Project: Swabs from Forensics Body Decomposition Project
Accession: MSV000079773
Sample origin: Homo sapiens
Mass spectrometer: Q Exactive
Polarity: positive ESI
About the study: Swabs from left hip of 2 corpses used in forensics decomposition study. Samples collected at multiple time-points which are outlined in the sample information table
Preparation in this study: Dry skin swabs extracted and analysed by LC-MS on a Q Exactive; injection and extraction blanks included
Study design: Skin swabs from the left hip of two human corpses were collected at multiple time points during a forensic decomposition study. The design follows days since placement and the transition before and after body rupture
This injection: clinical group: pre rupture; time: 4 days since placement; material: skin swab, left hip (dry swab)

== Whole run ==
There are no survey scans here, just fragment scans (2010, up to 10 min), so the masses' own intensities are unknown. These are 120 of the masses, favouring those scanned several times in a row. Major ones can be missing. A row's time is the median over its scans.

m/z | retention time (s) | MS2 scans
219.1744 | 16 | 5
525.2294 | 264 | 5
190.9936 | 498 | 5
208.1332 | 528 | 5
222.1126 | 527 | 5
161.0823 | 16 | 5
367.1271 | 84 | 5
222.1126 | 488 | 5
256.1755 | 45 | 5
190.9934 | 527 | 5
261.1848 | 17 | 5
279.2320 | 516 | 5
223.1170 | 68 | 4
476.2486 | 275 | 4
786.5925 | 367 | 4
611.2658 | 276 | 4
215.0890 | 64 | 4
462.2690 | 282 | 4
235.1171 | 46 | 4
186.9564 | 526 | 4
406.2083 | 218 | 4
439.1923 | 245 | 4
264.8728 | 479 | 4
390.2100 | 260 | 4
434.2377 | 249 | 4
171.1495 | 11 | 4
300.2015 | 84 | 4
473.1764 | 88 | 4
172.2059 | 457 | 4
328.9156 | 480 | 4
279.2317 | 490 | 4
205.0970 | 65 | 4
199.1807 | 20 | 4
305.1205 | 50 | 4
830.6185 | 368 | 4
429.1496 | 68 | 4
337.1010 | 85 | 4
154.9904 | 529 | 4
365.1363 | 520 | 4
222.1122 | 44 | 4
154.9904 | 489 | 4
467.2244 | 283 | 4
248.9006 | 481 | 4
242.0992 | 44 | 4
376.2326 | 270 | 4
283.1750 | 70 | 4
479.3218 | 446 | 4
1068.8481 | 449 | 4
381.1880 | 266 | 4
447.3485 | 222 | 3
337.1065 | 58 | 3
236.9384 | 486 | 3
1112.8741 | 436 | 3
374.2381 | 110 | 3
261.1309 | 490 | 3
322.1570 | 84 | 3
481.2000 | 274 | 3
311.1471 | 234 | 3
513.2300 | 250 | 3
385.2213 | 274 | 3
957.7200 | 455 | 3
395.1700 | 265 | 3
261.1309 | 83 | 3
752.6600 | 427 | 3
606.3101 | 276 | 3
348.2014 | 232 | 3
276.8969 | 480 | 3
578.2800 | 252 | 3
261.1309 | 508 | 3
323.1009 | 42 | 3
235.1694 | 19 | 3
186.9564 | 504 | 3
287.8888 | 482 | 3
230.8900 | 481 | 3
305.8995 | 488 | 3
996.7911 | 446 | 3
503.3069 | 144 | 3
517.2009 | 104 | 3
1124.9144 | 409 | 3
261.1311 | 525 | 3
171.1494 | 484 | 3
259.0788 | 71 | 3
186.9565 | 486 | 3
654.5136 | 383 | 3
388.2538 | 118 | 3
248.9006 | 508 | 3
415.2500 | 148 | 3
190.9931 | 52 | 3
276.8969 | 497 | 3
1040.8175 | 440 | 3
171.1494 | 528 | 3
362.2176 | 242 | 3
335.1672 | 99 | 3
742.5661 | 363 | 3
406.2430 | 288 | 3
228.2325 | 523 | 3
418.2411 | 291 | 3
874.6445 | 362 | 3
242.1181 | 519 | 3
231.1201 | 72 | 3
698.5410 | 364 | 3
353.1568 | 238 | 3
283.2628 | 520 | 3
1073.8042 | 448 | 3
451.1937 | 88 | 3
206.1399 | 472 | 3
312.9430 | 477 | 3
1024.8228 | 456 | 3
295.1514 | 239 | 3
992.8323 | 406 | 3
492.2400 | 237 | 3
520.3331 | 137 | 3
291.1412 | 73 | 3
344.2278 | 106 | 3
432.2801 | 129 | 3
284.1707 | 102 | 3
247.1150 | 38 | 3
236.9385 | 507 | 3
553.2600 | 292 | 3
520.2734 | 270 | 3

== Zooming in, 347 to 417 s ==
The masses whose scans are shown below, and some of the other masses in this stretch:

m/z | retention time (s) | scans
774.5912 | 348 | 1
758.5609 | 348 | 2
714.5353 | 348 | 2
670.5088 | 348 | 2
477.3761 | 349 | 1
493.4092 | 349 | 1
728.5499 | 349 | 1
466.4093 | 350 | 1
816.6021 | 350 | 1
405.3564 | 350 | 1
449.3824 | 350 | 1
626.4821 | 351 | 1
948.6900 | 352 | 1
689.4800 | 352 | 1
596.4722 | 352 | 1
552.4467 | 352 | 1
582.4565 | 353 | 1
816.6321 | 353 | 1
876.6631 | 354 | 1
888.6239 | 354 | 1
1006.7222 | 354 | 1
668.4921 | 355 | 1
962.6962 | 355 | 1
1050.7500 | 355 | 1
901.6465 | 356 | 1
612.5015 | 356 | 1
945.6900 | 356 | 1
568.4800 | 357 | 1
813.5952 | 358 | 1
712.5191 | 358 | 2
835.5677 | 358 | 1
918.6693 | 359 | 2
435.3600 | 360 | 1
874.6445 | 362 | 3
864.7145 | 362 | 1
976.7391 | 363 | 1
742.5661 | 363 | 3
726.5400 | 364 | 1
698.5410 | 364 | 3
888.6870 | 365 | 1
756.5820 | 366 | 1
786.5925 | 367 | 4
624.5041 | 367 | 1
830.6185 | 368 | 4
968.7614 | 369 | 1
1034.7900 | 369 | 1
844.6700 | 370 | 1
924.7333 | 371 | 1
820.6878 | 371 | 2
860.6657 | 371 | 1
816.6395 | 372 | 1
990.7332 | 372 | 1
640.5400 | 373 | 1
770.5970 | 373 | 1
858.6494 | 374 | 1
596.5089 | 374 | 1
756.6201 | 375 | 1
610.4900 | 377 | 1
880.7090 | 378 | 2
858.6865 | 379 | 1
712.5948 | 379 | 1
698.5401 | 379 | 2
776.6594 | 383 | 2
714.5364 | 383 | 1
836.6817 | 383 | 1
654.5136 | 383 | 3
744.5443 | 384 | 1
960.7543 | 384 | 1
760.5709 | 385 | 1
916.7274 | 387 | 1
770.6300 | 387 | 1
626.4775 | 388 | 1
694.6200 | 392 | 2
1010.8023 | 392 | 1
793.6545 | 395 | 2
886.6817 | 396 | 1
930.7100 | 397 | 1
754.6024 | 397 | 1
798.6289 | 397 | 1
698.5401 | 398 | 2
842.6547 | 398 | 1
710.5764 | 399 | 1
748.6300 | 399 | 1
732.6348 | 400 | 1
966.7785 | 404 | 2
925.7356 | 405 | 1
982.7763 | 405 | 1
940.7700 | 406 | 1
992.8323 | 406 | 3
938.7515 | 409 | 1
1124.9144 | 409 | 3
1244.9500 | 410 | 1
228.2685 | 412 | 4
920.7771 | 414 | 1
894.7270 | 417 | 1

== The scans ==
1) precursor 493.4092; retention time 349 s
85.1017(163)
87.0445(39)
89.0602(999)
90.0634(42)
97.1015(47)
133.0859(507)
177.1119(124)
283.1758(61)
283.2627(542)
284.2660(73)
[M+H]+ of C27H56O7; a weak lead is CCCCCCCCCCCCCCCOCCOCCOCCOCCOCCOCCO or something close to it.

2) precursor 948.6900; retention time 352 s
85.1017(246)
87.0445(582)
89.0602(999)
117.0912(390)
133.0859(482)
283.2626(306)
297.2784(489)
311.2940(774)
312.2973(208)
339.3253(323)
By mass alone: 89.0602 C4H9O2+, 87.0445 C4H7O2+, 85.1017 C6H13+.

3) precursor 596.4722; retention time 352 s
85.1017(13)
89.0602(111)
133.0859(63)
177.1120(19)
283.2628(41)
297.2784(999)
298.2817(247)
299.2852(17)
Likely formula C31H62O9 ([M+NH4]+, ion C31H66NO9+). Class: Fatty Acyls.
Structure candidates for C31H62O9 [M+NH4]+, most likely first: 0.20 CCCCCCCCCCCCCCCCC(=O)OCCOCCOCCOCCOCCOCCOCCO (in silico) | 0.80 none of these

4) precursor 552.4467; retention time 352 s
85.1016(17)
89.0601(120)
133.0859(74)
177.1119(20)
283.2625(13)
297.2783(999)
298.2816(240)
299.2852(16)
Likely formula C29H58O8 ([M+NH4]+, ion C29H62NO8+).
Structure candidates for C29H58O8 [M+NH4]+, most likely first: 0.12 CCCCCCCCCCCCCCCCC(=O)OCCOCCOCCOCCOCCOCCO (in silico) | 0.88 none of these

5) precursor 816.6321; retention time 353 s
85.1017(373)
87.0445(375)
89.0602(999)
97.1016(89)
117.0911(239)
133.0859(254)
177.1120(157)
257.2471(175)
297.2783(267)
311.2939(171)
By mass alone: 97.1016 C7H13+, 89.0602 C4H9O2+, 87.0445 C4H7O2+, 85.1017 C6H13+.

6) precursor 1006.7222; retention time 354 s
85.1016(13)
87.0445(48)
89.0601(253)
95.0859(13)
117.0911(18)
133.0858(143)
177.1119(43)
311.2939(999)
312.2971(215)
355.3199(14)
Likely formula C50H100O18 ([M+NH4]+, ion C50H104NO18+).
Structure candidates for C50H100O18 [M+NH4]+, most likely first: 0.21 CCCCCCCCCCCCCCCCCC(=O)OCCOCCOCCOCCOCCOCCOCCOCCOCCOCCOCCOCCOCCOCCOCCOCCO (in silico) | 0.79 none of these

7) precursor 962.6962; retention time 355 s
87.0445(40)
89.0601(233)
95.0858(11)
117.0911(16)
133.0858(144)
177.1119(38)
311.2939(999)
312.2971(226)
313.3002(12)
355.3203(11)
Likely formula C48H96O17 ([M+NH4]+, ion C48H100NO17+).
Structure candidates for C48H96O17 [M+NH4]+, most likely first: 0.20 CCCCCCCCCCCCCCCCCC(=O)OCCOCCOCCOCCOCCOCCOCCOCCOCCOCCOCCOCCOCCOCCOCCO (in silico) | 0.80 none of these

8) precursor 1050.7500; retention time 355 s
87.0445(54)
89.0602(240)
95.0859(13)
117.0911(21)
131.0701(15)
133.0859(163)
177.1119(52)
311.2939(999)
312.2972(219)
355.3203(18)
Likely formula C52H104O19 ([M+NH4]+, ion C52H108NO19+).
Structure candidates for C52H104O19 [M+NH4]+, most likely first: 0.19 CCCCCCCCCCCCCCCCCC(=O)OCCOCCOCCOCCOCCOCCOCCOCCOCCOCCOCCOCCOCCOCCOCCOCCOCCO (in silico) | 0.81 none of these

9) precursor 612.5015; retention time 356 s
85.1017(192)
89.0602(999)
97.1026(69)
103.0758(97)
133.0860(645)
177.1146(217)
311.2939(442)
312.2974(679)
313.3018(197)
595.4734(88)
The ion is C32H70NO9+. Class: Organooxygen compounds.

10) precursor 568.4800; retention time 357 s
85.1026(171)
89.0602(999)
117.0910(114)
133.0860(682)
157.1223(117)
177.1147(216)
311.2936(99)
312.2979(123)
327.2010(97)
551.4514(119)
The ion is C30H66NO8+. Class: Organooxygen compounds.

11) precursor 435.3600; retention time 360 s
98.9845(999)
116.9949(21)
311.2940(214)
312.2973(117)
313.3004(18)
Tentative composition C24H52O4P+.
Structure candidates for C24H51O4P [M+H]+, most likely first: 0.49 didodecyl hydrogen phosphate, CCCCCCCCCCCCOP(=O)(O)OCCCCCCCCCCCC | 0.51 none of these

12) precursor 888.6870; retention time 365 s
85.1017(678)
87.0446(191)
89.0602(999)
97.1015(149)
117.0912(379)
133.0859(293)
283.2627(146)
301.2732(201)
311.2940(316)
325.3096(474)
By mass alone: 97.1015 C7H13+, 89.0602 C4H9O2+, 87.0446 C4H7O2+, 85.1017 C6H13+.

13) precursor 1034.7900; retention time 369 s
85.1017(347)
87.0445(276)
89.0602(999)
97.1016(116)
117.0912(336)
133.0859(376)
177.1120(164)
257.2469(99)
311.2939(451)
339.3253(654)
By mass alone: 97.1016 C7H13+, 89.0602 C4H9O2+, 87.0445 C4H7O2+, 85.1017 C6H13+.

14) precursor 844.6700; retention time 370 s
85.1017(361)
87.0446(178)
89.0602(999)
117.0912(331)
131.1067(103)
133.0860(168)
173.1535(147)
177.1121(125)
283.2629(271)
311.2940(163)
Likely formula C44H90O13 ([M+NH4]+, ion C44H94NO13+).

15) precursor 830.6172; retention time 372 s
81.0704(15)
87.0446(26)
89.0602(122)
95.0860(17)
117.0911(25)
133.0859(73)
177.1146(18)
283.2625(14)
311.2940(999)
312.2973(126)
[M+NH4]+ of C42H84O14; probably CCCCCCCCCCCCCCCCCC(=O)OCCOCCOCCOCCOCCOCCOCCOCCOCCOCCOCCOCCO or a near isomer. Class: Fatty Acyls.

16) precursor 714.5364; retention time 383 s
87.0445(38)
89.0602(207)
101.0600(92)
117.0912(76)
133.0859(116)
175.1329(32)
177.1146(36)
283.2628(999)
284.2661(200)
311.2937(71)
[M+NH4]+ of C36H72O12; probably CCCCCCCCCCCCCCCC(=O)OCCOCCOCCOCCOCCOCCOCCOCCOCCOCCO or a near isomer.

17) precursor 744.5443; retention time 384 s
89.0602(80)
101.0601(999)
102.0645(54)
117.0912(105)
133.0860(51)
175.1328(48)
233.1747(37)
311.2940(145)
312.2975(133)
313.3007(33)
Tentative composition C37H78NO13+.

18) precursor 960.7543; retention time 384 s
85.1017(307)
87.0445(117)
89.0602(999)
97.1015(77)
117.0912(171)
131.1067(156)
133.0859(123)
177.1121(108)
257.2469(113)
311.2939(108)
Likely formula C50H102O15 ([M+NH4]+, ion C50H106NO15+). Class: Organooxygen compounds.
Structure candidates for C50H102O15 [M+NH4]+, most likely first: 0.09 CCCCCCCCCCCCOCCOCCOCCOCCOCCOCCOCCOCCOCCOCCOCCOCCOCCOCCOCCCCCCCCCC (in silico) | 0.03 CCCCCCCCCCCOCCOCCOCCOCCOCCOCCOCCOCCOCCOCCOCCOCCOCCOCCOCCCCCCCCCCC | 0.88 none of these

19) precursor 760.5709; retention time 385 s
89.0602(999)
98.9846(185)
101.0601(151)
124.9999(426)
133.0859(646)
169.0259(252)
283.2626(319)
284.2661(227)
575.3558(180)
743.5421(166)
By mass alone: 89.0602 C4H9O2+.

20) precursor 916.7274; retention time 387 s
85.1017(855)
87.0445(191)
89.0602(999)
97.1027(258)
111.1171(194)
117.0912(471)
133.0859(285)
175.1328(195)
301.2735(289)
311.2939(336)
By mass alone: 111.1171 C8H15+, 89.0602 C4H9O2+, 87.0445 C4H7O2+, 85.1017 C6H13+.

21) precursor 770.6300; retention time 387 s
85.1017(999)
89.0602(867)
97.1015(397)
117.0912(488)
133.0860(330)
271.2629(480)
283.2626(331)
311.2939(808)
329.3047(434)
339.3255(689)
Tentative composition C41H88NO11+.

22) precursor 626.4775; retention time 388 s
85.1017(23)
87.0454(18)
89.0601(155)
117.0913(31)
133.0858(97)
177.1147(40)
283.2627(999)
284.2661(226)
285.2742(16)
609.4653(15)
Tentative formulas, best first: C39H64NO5+, score 0.38. By mass alone: 89.0601 C4H9O2+.

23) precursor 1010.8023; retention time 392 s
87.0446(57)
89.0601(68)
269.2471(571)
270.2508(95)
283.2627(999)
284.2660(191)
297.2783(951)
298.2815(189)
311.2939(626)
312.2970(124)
By mass alone: 89.0601 C4H9O2+, 87.0446 C4H7O2+.

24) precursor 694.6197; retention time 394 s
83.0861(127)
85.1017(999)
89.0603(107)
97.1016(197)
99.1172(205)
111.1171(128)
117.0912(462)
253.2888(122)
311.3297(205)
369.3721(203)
By mass alone: 111.1171 C8H15+, 99.1172 C7H15+, 97.1016 C7H13+, 85.1017 C6H13+, 83.0861 C6H11+.

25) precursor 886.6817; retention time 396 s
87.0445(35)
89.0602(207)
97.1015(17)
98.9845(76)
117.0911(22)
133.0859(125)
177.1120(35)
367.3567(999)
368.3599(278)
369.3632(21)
Likely formula C46H92O14 ([M+NH4]+, ion C46H96NO14+).
Structure candidates for C46H92O14 [M+NH4]+, most likely first: 0.19 CCCCCCCCCCCCCCCCCCCCCC(=O)OCCOCCOCCOCCOCCOCCOCCOCCOCCOCCOCCOCCO (in silico) | 0.81 none of these

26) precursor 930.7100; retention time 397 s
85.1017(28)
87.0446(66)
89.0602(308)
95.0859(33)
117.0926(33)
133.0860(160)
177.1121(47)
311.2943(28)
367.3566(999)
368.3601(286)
By mass alone: 89.0602 C4H9O2+, 87.0446 C4H7O2+.

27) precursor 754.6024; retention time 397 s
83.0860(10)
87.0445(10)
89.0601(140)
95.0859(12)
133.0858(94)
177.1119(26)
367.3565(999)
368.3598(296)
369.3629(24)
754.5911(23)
Likely formula C40H80O11 ([M+NH4]+, ion C40H84NO11+).
Structure candidates for C40H80O11 [M+NH4]+, most likely first: 0.20 CCCCCCCCCCCCCCCCCCCCCC(=O)OCCOCCOCCOCCOCCOCCOCCOCCOCCO (in silico) | 0.80 none of these

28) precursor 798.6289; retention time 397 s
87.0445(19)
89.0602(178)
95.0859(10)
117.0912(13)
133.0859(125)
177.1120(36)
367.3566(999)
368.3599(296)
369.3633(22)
Likely formula C42H84O12 ([M+NH4]+, ion C42H88NO12+). Class: Fatty Acyls.
Structure candidates for C42H84O12 [M+NH4]+, most likely first: 0.20 CCCCCCCCCCCCCCCCCCCCCC(=O)OCCOCCOCCOCCOCCOCCOCCOCCOCCOCCO (in silico) | 0.80 none of these

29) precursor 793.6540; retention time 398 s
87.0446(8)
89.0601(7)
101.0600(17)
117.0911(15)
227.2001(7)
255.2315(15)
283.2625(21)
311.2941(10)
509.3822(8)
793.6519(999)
Tentative composition C48H89O8+.

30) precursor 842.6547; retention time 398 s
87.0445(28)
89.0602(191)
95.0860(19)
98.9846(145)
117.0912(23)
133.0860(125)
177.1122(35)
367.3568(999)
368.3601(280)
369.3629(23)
Likely formula C44H88O13 ([M+NH4]+, ion C44H92NO13+).

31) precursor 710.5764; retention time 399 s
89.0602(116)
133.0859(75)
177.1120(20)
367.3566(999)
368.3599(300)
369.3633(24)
[M+NH4]+ of C38H76O10; a weak lead is CCCCCCCCCCCCCCCCCCCCCC(=O)OCCOCCOCCOCCOCCOCCOCCOCCO or something close to it. Class: Fatty Acyls.

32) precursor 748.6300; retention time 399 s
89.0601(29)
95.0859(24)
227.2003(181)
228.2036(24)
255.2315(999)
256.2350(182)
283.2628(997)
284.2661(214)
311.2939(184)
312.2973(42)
Tentative formulas, best first: C42H86NO9+, score 0.30.

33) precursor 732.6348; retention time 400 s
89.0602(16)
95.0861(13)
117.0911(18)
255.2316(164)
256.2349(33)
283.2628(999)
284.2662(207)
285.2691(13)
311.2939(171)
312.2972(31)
Tentative composition C42H86NO8+.

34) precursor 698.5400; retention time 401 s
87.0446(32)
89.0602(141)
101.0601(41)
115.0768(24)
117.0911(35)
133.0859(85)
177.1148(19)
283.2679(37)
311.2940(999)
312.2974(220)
[M+NH4]+ of C36H72O11; probably CCCCCCCCCCCCCCCCCC(=O)OCCOCCOCCOCCOCCOCCOCCOCCOCCO or a near isomer. Class: Fatty Acyls.

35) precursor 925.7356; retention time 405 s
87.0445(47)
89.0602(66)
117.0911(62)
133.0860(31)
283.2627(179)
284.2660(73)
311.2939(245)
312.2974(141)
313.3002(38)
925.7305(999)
By mass alone: 89.0602 C4H9O2+, 87.0445 C4H7O2+.

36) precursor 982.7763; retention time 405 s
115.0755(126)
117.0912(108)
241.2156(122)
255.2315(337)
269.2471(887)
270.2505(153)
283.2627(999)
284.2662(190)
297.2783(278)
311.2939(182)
No confident match or formula.

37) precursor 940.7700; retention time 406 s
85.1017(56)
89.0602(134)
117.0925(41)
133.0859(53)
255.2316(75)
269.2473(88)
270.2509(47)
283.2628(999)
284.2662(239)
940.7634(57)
By mass alone: 89.0602 C4H9O2+, 85.1017 C6H13+.

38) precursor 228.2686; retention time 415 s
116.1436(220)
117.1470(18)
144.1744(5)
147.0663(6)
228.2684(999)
The ion is C15H34N+.

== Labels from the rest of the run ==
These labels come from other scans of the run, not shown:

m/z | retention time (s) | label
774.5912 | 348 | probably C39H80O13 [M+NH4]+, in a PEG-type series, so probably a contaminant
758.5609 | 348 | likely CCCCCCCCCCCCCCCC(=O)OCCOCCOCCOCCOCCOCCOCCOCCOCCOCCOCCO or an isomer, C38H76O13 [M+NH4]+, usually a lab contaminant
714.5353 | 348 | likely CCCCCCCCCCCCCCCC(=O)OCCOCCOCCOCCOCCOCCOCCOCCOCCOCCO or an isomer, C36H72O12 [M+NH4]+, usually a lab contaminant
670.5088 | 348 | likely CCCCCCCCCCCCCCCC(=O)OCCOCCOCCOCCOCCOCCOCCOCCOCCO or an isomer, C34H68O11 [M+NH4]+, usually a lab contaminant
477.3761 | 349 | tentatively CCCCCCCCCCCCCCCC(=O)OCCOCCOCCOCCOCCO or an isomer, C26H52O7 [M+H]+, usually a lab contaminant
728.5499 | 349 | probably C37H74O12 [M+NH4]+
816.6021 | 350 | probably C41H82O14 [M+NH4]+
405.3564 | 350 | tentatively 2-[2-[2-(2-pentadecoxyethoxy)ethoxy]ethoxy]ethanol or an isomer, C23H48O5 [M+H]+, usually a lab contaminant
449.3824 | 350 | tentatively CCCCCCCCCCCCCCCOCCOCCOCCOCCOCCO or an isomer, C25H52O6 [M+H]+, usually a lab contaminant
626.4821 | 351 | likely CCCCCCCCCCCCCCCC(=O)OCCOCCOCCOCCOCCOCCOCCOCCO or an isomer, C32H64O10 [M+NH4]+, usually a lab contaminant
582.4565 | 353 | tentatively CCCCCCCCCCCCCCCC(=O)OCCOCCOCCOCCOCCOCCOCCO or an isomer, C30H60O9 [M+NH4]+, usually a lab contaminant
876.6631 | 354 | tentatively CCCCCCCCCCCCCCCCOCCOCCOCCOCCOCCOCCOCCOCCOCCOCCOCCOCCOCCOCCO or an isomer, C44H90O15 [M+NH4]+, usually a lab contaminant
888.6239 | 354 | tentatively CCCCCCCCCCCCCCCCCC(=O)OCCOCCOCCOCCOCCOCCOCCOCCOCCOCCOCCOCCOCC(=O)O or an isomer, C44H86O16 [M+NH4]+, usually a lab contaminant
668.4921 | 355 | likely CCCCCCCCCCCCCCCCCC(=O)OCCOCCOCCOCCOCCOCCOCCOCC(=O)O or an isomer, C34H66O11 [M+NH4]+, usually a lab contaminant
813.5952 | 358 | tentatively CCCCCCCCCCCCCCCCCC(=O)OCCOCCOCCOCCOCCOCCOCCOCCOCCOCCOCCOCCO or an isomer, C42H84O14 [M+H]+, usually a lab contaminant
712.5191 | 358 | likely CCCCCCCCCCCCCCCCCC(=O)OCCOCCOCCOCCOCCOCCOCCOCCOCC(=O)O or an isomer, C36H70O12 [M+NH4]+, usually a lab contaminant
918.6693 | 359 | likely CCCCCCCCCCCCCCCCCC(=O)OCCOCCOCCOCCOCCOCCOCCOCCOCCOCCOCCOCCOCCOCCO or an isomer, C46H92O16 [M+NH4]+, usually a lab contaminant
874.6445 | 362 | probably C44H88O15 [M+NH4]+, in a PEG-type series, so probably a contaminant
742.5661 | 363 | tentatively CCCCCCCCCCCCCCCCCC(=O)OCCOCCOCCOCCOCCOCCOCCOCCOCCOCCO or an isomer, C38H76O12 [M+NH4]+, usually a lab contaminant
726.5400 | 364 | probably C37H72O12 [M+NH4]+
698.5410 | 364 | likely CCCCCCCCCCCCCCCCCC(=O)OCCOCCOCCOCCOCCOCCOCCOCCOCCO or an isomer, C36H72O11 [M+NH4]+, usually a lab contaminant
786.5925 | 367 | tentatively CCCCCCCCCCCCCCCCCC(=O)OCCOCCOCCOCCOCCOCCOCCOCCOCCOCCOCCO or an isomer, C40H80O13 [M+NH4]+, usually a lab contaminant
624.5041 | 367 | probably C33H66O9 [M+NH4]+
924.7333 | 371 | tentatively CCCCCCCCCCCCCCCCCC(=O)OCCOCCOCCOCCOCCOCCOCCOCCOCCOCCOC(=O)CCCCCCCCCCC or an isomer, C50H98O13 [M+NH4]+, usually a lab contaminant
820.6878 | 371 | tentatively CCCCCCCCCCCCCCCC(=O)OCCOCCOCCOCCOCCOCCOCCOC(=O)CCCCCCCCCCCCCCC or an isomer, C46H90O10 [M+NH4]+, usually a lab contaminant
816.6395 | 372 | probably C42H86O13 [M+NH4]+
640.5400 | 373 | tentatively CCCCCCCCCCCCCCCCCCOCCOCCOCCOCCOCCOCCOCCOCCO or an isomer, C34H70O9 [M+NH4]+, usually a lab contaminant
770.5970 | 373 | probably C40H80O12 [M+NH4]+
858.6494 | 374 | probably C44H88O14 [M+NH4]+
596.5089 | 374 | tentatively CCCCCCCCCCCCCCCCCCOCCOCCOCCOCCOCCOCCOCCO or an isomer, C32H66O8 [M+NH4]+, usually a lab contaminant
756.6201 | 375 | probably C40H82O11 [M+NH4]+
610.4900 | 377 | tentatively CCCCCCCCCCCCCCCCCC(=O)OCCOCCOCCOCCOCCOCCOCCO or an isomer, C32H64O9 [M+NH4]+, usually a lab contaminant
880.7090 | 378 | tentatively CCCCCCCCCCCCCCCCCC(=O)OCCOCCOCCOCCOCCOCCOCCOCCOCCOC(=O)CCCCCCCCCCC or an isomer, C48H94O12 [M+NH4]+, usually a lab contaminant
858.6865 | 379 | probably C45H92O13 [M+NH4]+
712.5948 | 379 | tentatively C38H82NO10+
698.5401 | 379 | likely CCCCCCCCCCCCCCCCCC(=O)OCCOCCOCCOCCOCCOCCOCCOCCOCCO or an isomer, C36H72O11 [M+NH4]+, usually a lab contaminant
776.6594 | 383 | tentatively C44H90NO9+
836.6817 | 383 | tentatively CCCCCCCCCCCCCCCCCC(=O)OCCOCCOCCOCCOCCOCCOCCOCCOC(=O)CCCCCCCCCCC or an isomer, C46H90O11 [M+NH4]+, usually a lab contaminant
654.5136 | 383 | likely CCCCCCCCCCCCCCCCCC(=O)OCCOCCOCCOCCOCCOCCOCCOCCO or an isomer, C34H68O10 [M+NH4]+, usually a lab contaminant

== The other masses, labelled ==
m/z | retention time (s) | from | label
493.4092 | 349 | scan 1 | tentatively CCCCCCCCCCCCCCCOCCOCCOCCOCCOCCOCCO or an isomer, C27H56O7 [M+H]+, usually a lab contaminant
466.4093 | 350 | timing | probably [M+NH4]+ of the molecule that gives 449.3824 (tentatively CCCCCCCCCCCCCCCOCCOCCOCCOCCOCCO or an isomer), usually a lab contaminant
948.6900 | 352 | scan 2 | unlabelled
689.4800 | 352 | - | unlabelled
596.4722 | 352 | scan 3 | probably C31H62O9 [M+NH4]+
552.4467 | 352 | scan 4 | probably C29H58O8 [M+NH4]+
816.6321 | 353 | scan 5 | unlabelled
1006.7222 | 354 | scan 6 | probably C50H100O18 [M+NH4]+, in a PEG-type series, so probably a contaminant
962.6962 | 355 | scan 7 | probably C48H96O17 [M+NH4]+, in a PEG-type series, so probably a contaminant
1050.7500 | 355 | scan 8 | probably C52H104O19 [M+NH4]+, in a PEG-type series, so probably a contaminant
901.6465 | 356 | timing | probably [M+H]+ of the molecule that gives 918.6693 (C46H92O16), usually a lab contaminant
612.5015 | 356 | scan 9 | C32H70NO9+
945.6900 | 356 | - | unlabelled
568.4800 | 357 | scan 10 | C30H66NO8+
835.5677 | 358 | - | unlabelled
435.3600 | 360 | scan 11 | tentatively C24H52O4P+
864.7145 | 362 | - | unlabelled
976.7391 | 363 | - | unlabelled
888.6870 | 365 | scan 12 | unlabelled
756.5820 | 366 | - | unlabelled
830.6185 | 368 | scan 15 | likely CCCCCCCCCCCCCCCCCC(=O)OCCOCCOCCOCCOCCOCCOCCOCCOCCOCCOCCOCCO or an isomer, C42H84O14 [M+NH4]+, usually a lab contaminant
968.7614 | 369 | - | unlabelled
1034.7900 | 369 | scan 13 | unlabelled
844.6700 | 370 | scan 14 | probably C44H90O13 [M+NH4]+
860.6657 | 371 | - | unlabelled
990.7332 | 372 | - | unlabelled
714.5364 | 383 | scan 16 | likely CCCCCCCCCCCCCCCC(=O)OCCOCCOCCOCCOCCOCCOCCOCCOCCOCCO or an isomer, C36H72O12 [M+NH4]+, usually a lab contaminant
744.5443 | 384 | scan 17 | tentatively C37H78NO13+
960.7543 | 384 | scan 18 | probably C50H102O15 [M+NH4]+
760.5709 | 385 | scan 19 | unlabelled
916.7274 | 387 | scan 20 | unlabelled
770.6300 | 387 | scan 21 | tentatively C41H88NO11+
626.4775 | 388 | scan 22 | unlabelled
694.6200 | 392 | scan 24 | unlabelled
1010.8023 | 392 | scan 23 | unlabelled
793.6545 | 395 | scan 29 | tentatively C48H89O8+
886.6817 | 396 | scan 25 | probably C46H92O14 [M+NH4]+
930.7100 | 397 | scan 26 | unlabelled
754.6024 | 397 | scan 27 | probably C40H80O11 [M+NH4]+
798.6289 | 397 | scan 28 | probably C42H84O12 [M+NH4]+
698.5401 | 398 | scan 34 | likely CCCCCCCCCCCCCCCCCC(=O)OCCOCCOCCOCCOCCOCCOCCOCCOCCO or an isomer, C36H72O11 [M+NH4]+, usually a lab contaminant
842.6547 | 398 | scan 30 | probably C44H88O13 [M+NH4]+
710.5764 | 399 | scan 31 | tentatively CCCCCCCCCCCCCCCCCCCCCC(=O)OCCOCCOCCOCCOCCOCCOCCOCCO or an isomer, C38H76O10 [M+NH4]+, usually a lab contaminant
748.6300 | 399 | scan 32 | unlabelled
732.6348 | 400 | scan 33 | tentatively C42H86NO8+
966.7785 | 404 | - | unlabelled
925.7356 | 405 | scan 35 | unlabelled
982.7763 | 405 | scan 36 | unlabelled
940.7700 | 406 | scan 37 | unlabelled
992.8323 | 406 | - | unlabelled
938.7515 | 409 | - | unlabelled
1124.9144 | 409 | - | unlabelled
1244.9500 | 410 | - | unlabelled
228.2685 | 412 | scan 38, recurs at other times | C15H34N+ (perhaps background, or a peak's tail)
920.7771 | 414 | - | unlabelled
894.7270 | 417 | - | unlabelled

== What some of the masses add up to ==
- At 350 s, 2 masses probably come from one molecule, tentatively CCCCCCCCCCCCCCCOCCOCCOCCOCCOCCO or an isomer (C25H52O6), usually a lab contaminant: 449.3824 [M+H]+ and 466.4093 [M+NH4]+.
- At 359 s, 2 masses probably come from one molecule, likely CCCCCCCCCCCCCCCCCC(=O)OCCOCCOCCOCCOCCOCCOCCOCCOCCOCCOCCOCCOCCOCCO or an isomer (C46H92O16), usually a lab contaminant: 918.6693 [M+NH4]+ and 901.6465 [M+H]+.